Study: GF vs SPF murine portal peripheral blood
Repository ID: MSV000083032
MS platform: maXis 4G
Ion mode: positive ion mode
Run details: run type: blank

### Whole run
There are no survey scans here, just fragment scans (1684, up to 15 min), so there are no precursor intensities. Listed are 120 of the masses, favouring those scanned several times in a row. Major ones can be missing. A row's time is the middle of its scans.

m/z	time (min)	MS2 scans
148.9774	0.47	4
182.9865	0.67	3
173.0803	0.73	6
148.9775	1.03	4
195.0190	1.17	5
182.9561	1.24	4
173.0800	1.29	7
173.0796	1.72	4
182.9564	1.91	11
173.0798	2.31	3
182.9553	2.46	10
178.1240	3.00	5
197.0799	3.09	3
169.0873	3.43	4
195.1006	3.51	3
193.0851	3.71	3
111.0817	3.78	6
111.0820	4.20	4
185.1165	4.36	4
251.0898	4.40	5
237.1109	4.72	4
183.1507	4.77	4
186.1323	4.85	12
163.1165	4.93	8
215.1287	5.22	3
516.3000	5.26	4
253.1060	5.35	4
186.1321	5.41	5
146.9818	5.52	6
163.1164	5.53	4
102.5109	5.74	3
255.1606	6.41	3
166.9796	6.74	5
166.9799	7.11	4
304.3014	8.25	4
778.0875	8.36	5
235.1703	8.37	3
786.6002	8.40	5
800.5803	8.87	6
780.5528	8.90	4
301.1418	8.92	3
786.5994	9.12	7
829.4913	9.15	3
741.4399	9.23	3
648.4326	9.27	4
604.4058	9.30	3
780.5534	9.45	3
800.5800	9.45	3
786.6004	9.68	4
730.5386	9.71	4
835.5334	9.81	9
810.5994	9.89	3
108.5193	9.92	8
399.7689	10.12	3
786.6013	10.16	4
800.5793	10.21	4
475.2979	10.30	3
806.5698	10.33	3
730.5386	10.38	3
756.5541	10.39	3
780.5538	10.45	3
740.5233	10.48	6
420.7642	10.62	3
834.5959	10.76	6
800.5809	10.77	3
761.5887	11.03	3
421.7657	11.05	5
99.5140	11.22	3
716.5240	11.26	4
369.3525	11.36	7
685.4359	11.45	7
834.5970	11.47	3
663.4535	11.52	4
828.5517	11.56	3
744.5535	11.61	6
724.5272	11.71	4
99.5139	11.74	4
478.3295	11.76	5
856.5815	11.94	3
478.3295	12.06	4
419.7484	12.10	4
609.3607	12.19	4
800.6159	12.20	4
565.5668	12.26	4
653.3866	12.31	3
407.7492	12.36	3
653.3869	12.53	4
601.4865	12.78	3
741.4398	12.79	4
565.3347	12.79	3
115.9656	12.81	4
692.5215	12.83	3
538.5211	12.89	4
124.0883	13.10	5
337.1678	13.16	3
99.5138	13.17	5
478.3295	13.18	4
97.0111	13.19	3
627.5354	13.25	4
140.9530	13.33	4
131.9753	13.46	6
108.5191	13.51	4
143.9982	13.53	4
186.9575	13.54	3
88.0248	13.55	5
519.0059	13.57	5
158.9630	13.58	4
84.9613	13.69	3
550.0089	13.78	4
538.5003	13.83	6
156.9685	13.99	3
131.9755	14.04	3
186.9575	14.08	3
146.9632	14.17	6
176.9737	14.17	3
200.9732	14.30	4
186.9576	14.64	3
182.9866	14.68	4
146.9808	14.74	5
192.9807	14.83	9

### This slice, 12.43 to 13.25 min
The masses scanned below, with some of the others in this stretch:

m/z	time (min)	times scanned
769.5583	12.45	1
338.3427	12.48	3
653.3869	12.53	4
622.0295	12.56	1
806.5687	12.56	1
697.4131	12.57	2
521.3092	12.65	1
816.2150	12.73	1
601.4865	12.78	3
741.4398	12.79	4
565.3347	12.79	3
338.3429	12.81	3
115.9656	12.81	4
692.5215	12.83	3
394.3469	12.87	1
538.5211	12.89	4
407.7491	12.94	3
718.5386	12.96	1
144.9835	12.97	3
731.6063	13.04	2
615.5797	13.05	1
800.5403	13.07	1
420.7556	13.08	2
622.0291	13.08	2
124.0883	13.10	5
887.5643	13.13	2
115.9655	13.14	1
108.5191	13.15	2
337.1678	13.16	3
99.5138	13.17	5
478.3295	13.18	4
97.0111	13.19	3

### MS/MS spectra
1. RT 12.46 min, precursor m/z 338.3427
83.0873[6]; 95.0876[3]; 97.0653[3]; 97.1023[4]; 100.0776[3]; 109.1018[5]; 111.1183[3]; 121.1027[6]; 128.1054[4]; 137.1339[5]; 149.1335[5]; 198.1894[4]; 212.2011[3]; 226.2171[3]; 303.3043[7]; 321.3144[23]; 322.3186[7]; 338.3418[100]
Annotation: Unknown.

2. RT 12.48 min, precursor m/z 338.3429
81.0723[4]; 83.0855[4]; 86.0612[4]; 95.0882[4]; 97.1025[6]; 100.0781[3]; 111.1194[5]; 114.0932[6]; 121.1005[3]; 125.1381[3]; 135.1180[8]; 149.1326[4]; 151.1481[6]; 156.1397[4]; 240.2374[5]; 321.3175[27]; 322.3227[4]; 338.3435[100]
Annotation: Likely the lipid FA 22:1 amide (C22H43NO, [M+H]+). Estimated probability 0.75.
Peak formulas, by exact mass: 83.0855 C6H11+; 86.0612 C4H8NO+; 97.1025 C7H13+; 114.0932 C6H12NO+; 135.1180 C10H15+; 156.1397 C9H18NO+; 321.3175 C22H41O+ (loss of NH3); 338.3435 C22H44NO+ (precursor)

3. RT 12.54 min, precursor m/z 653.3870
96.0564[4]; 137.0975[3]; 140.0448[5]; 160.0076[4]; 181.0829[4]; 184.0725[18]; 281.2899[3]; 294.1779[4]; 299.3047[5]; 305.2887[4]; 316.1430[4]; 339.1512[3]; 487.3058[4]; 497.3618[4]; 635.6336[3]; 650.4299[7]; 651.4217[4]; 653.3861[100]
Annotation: No confident match or formula.

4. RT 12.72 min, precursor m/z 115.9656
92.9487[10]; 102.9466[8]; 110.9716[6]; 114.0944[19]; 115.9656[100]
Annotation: Reads as inorganic or metal-containing ion. A better scan would help confirm this. Estimated probability 0.77.

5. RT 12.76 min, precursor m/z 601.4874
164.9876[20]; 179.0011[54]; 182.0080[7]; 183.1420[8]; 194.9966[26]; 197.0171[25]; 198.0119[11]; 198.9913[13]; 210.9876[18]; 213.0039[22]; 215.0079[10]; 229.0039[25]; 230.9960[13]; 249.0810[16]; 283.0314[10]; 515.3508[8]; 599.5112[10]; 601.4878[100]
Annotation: No annotation.

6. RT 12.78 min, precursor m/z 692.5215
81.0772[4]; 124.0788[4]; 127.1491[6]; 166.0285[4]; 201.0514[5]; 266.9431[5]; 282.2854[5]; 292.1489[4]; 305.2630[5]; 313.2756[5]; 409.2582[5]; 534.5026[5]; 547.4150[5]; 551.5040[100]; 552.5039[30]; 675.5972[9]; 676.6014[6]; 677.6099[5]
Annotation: phosphatidylethanolamine; PE 32:0; C37H74NO8P; [M+H]+.
Peak formulas, by exact mass: 127.1491 C9H19+; 166.0285 C4H9NO4P+; 313.2756 C19H37O3+; 534.5026 C31H69NO3P+; 547.4150 C30H60O6P+; 552.5039 C34H66NO4+

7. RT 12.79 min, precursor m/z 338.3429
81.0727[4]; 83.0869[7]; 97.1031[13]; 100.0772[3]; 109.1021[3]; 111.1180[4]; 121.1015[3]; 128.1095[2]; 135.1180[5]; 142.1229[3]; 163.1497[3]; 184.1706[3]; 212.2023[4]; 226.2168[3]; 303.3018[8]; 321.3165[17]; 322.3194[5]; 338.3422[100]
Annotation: No confident match or formula.

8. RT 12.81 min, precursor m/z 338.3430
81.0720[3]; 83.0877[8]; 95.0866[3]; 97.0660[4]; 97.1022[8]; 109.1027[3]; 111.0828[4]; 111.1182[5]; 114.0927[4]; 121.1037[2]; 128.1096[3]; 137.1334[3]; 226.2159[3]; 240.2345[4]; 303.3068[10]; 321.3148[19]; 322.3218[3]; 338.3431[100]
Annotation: Composition C22H44NO+; not identified further. A better scan would help confirm this.

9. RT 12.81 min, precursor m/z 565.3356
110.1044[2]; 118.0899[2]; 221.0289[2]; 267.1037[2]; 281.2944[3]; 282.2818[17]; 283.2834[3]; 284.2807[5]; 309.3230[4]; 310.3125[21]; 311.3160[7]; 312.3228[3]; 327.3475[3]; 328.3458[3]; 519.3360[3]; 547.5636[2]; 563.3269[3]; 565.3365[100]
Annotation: Losses from the precursor: CH2O2 to 519.3360.

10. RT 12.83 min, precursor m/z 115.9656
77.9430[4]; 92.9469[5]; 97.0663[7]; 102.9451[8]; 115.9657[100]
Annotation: Reads as inorganic or metal-containing ion. Estimated probability 0.80.

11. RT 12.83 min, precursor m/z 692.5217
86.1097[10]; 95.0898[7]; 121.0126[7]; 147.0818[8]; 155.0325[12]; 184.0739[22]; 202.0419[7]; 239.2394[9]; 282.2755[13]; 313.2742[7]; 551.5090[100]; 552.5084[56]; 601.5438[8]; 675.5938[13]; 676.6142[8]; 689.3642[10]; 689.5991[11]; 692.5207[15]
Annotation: Composition C37H75NO8P+; not identified further. Estimated probability 1.00. Likely class: Glycerophospholipids.
Peak formulas, by exact mass: 147.0818 C10H11O+; 184.0739 C5H15NO4P+; 239.2394 C16H31O+; 551.5090 C35H67O4+; 692.5207 C37H75NO8P+ (precursor)

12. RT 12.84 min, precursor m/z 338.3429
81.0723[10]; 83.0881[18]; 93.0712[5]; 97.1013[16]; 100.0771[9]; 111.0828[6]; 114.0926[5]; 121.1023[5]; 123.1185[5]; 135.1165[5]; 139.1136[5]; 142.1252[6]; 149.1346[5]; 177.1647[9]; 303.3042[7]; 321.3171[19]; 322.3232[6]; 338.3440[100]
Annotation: C22H44NO+; most likely C22H43NO as [M+H]+. No structure assigned.

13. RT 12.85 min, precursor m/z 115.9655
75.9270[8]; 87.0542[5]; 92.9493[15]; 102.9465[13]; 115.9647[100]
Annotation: Reads as inorganic or metal-containing ion. Estimated probability 0.65.

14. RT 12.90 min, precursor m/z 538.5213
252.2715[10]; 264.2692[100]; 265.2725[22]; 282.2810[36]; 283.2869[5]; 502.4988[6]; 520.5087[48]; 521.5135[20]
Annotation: Level 3: Cer 18:1;O2/16:0 | C34H67NO3 | [M+H]+. Double-bond positions are not determined.
Peak formulas, by exact mass: 252.2715 C17H34N+; 282.2810 C18H36NO+

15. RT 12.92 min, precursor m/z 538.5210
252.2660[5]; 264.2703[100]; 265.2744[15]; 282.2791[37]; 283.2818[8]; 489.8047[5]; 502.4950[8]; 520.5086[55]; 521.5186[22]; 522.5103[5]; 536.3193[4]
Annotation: [M+H]+ of Cer 18:1;O2/16:0, C34H67NO3 (rule-based lipid annotation).
Peak formulas, by exact mass: 264.2703 C18H34N+

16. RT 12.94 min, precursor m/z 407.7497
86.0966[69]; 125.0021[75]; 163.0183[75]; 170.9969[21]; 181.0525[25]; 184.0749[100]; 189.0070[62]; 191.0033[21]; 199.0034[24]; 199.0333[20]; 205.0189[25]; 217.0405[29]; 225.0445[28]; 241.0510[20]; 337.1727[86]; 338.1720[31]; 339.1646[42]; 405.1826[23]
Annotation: No annotation.

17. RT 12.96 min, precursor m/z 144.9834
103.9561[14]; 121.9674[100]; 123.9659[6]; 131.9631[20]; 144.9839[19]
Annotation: Tentative composition C5H2N2NaS+. The call may need more than this one scan. Much of the strong signal is not assigned to this ion.

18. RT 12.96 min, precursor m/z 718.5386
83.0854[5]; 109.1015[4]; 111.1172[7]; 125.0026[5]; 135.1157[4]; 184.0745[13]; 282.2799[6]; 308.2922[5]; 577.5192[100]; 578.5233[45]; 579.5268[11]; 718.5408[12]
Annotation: Composition C39H77NO8P+; not identified further.

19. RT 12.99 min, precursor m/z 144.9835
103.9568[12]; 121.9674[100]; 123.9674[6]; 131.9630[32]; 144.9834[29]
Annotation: Reads as inorganic or metal-containing ion. Estimated probability 0.80.

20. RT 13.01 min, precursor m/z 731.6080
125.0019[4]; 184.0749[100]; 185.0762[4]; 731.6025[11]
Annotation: SM 36:1;O2, C41H83N2O6P, [M+H]+; sphingomyelin by its class-specific fragments.
Peak formulas, by exact mass: 184.0749 C5H15NO4P+

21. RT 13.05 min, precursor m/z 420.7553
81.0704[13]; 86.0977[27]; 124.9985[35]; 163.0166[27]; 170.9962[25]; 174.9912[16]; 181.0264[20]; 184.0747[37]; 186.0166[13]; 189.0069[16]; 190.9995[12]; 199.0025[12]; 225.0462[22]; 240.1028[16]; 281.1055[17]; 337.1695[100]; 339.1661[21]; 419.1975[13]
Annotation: Unknown.

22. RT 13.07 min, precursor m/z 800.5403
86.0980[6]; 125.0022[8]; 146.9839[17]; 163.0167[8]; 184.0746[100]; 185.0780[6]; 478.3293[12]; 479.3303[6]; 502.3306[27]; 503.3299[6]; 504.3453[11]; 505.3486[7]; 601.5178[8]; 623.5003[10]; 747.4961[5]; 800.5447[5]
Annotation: Tentative composition C43H79NO10P+.
Peak formulas, by exact mass: 86.0980 C5H12N+; 163.0167 C5H8O4P+; 184.0746 C5H15NO4P+; 505.3486 C30H50O4P+; 800.5447 C43H79NO10P+ (precursor)

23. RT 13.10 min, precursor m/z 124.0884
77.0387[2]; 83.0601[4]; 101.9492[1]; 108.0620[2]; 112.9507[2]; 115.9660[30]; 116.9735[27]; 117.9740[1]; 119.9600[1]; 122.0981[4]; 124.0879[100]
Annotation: Not annotated.

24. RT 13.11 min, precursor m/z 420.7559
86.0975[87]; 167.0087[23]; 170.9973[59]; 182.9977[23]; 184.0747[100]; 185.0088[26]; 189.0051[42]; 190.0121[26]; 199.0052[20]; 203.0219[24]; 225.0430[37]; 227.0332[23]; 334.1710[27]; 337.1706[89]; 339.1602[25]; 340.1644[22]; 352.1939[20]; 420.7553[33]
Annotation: No annotation.

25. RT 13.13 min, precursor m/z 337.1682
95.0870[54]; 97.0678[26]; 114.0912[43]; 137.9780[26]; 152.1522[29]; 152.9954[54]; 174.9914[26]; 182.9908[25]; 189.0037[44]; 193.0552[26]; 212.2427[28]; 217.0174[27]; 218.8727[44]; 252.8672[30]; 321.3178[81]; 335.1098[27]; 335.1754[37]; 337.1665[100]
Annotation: Unassigned.

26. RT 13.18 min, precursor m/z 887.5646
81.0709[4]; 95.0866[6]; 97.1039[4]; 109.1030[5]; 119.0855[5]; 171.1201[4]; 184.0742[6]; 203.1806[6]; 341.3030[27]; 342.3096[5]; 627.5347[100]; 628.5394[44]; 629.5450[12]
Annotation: C47H84O13P+; most likely C47H83O13P as [M+H]+. No structure assigned. Estimated probability 0.97. Likely class: Glycerophospholipids.
Peak formulas, by exact mass: 81.0709 C6H9+; 95.0866 C7H11+; 109.1030 C8H13+; 119.0855 C9H11+; 203.1806 C15H23+

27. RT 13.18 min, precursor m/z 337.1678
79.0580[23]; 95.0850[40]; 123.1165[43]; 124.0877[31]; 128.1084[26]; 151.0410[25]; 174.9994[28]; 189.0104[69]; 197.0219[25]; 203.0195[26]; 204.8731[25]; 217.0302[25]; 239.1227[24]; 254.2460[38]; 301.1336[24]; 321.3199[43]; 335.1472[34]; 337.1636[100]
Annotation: Not annotated.

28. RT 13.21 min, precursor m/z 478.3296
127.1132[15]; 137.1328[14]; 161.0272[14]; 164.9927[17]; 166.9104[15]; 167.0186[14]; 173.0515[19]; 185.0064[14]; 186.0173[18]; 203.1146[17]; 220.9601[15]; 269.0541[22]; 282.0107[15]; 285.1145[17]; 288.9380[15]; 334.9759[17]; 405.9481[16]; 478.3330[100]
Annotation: Tentative composition C24H49NO6P+. A better scan would help confirm this. Much of the strong signal is not assigned to this ion.

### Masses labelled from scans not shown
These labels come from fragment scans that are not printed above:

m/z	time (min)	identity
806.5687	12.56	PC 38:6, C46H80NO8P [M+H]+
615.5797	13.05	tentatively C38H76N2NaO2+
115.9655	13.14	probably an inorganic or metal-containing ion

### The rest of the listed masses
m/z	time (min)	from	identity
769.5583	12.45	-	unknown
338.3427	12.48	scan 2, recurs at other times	likely FA 22:1 amide, C22H43NO [M+H]+, usually a lab contaminant (perhaps background, or a peak's tail)
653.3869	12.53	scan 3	unknown
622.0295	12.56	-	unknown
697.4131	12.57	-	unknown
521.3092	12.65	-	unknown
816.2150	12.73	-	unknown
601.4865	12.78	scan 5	unknown
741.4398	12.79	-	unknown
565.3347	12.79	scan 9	unknown
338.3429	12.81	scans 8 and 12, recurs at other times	probably C22H43NO [M+H]+ (perhaps background, or a peak's tail)
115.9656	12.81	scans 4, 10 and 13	probably an inorganic or metal-containing ion
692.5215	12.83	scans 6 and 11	PE 32:0, C37H74NO8P [M+H]+
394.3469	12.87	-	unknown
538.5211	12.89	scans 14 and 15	Cer 18:1;O2/16:0, C34H67NO3 [M+H]+
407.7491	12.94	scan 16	unknown
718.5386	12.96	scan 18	probably C39H77NO8P+
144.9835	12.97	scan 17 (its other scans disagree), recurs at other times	tentatively C5H2N2NaS+ (the spectrum may be mixed) (perhaps background, or a peak's tail)
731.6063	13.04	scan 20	SM 36:1;O2, C41H83N2O6P [M+H]+
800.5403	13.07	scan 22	tentatively C43H79NO10P+
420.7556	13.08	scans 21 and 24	unknown
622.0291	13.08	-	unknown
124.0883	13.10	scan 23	unknown
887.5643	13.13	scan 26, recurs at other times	probably C47H83O13P [M+H]+ (perhaps background, or a peak's tail)
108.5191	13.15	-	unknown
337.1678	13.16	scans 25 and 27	unknown
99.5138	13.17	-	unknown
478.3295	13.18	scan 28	tentatively C24H49NO6P+ (the spectrum may be mixed)
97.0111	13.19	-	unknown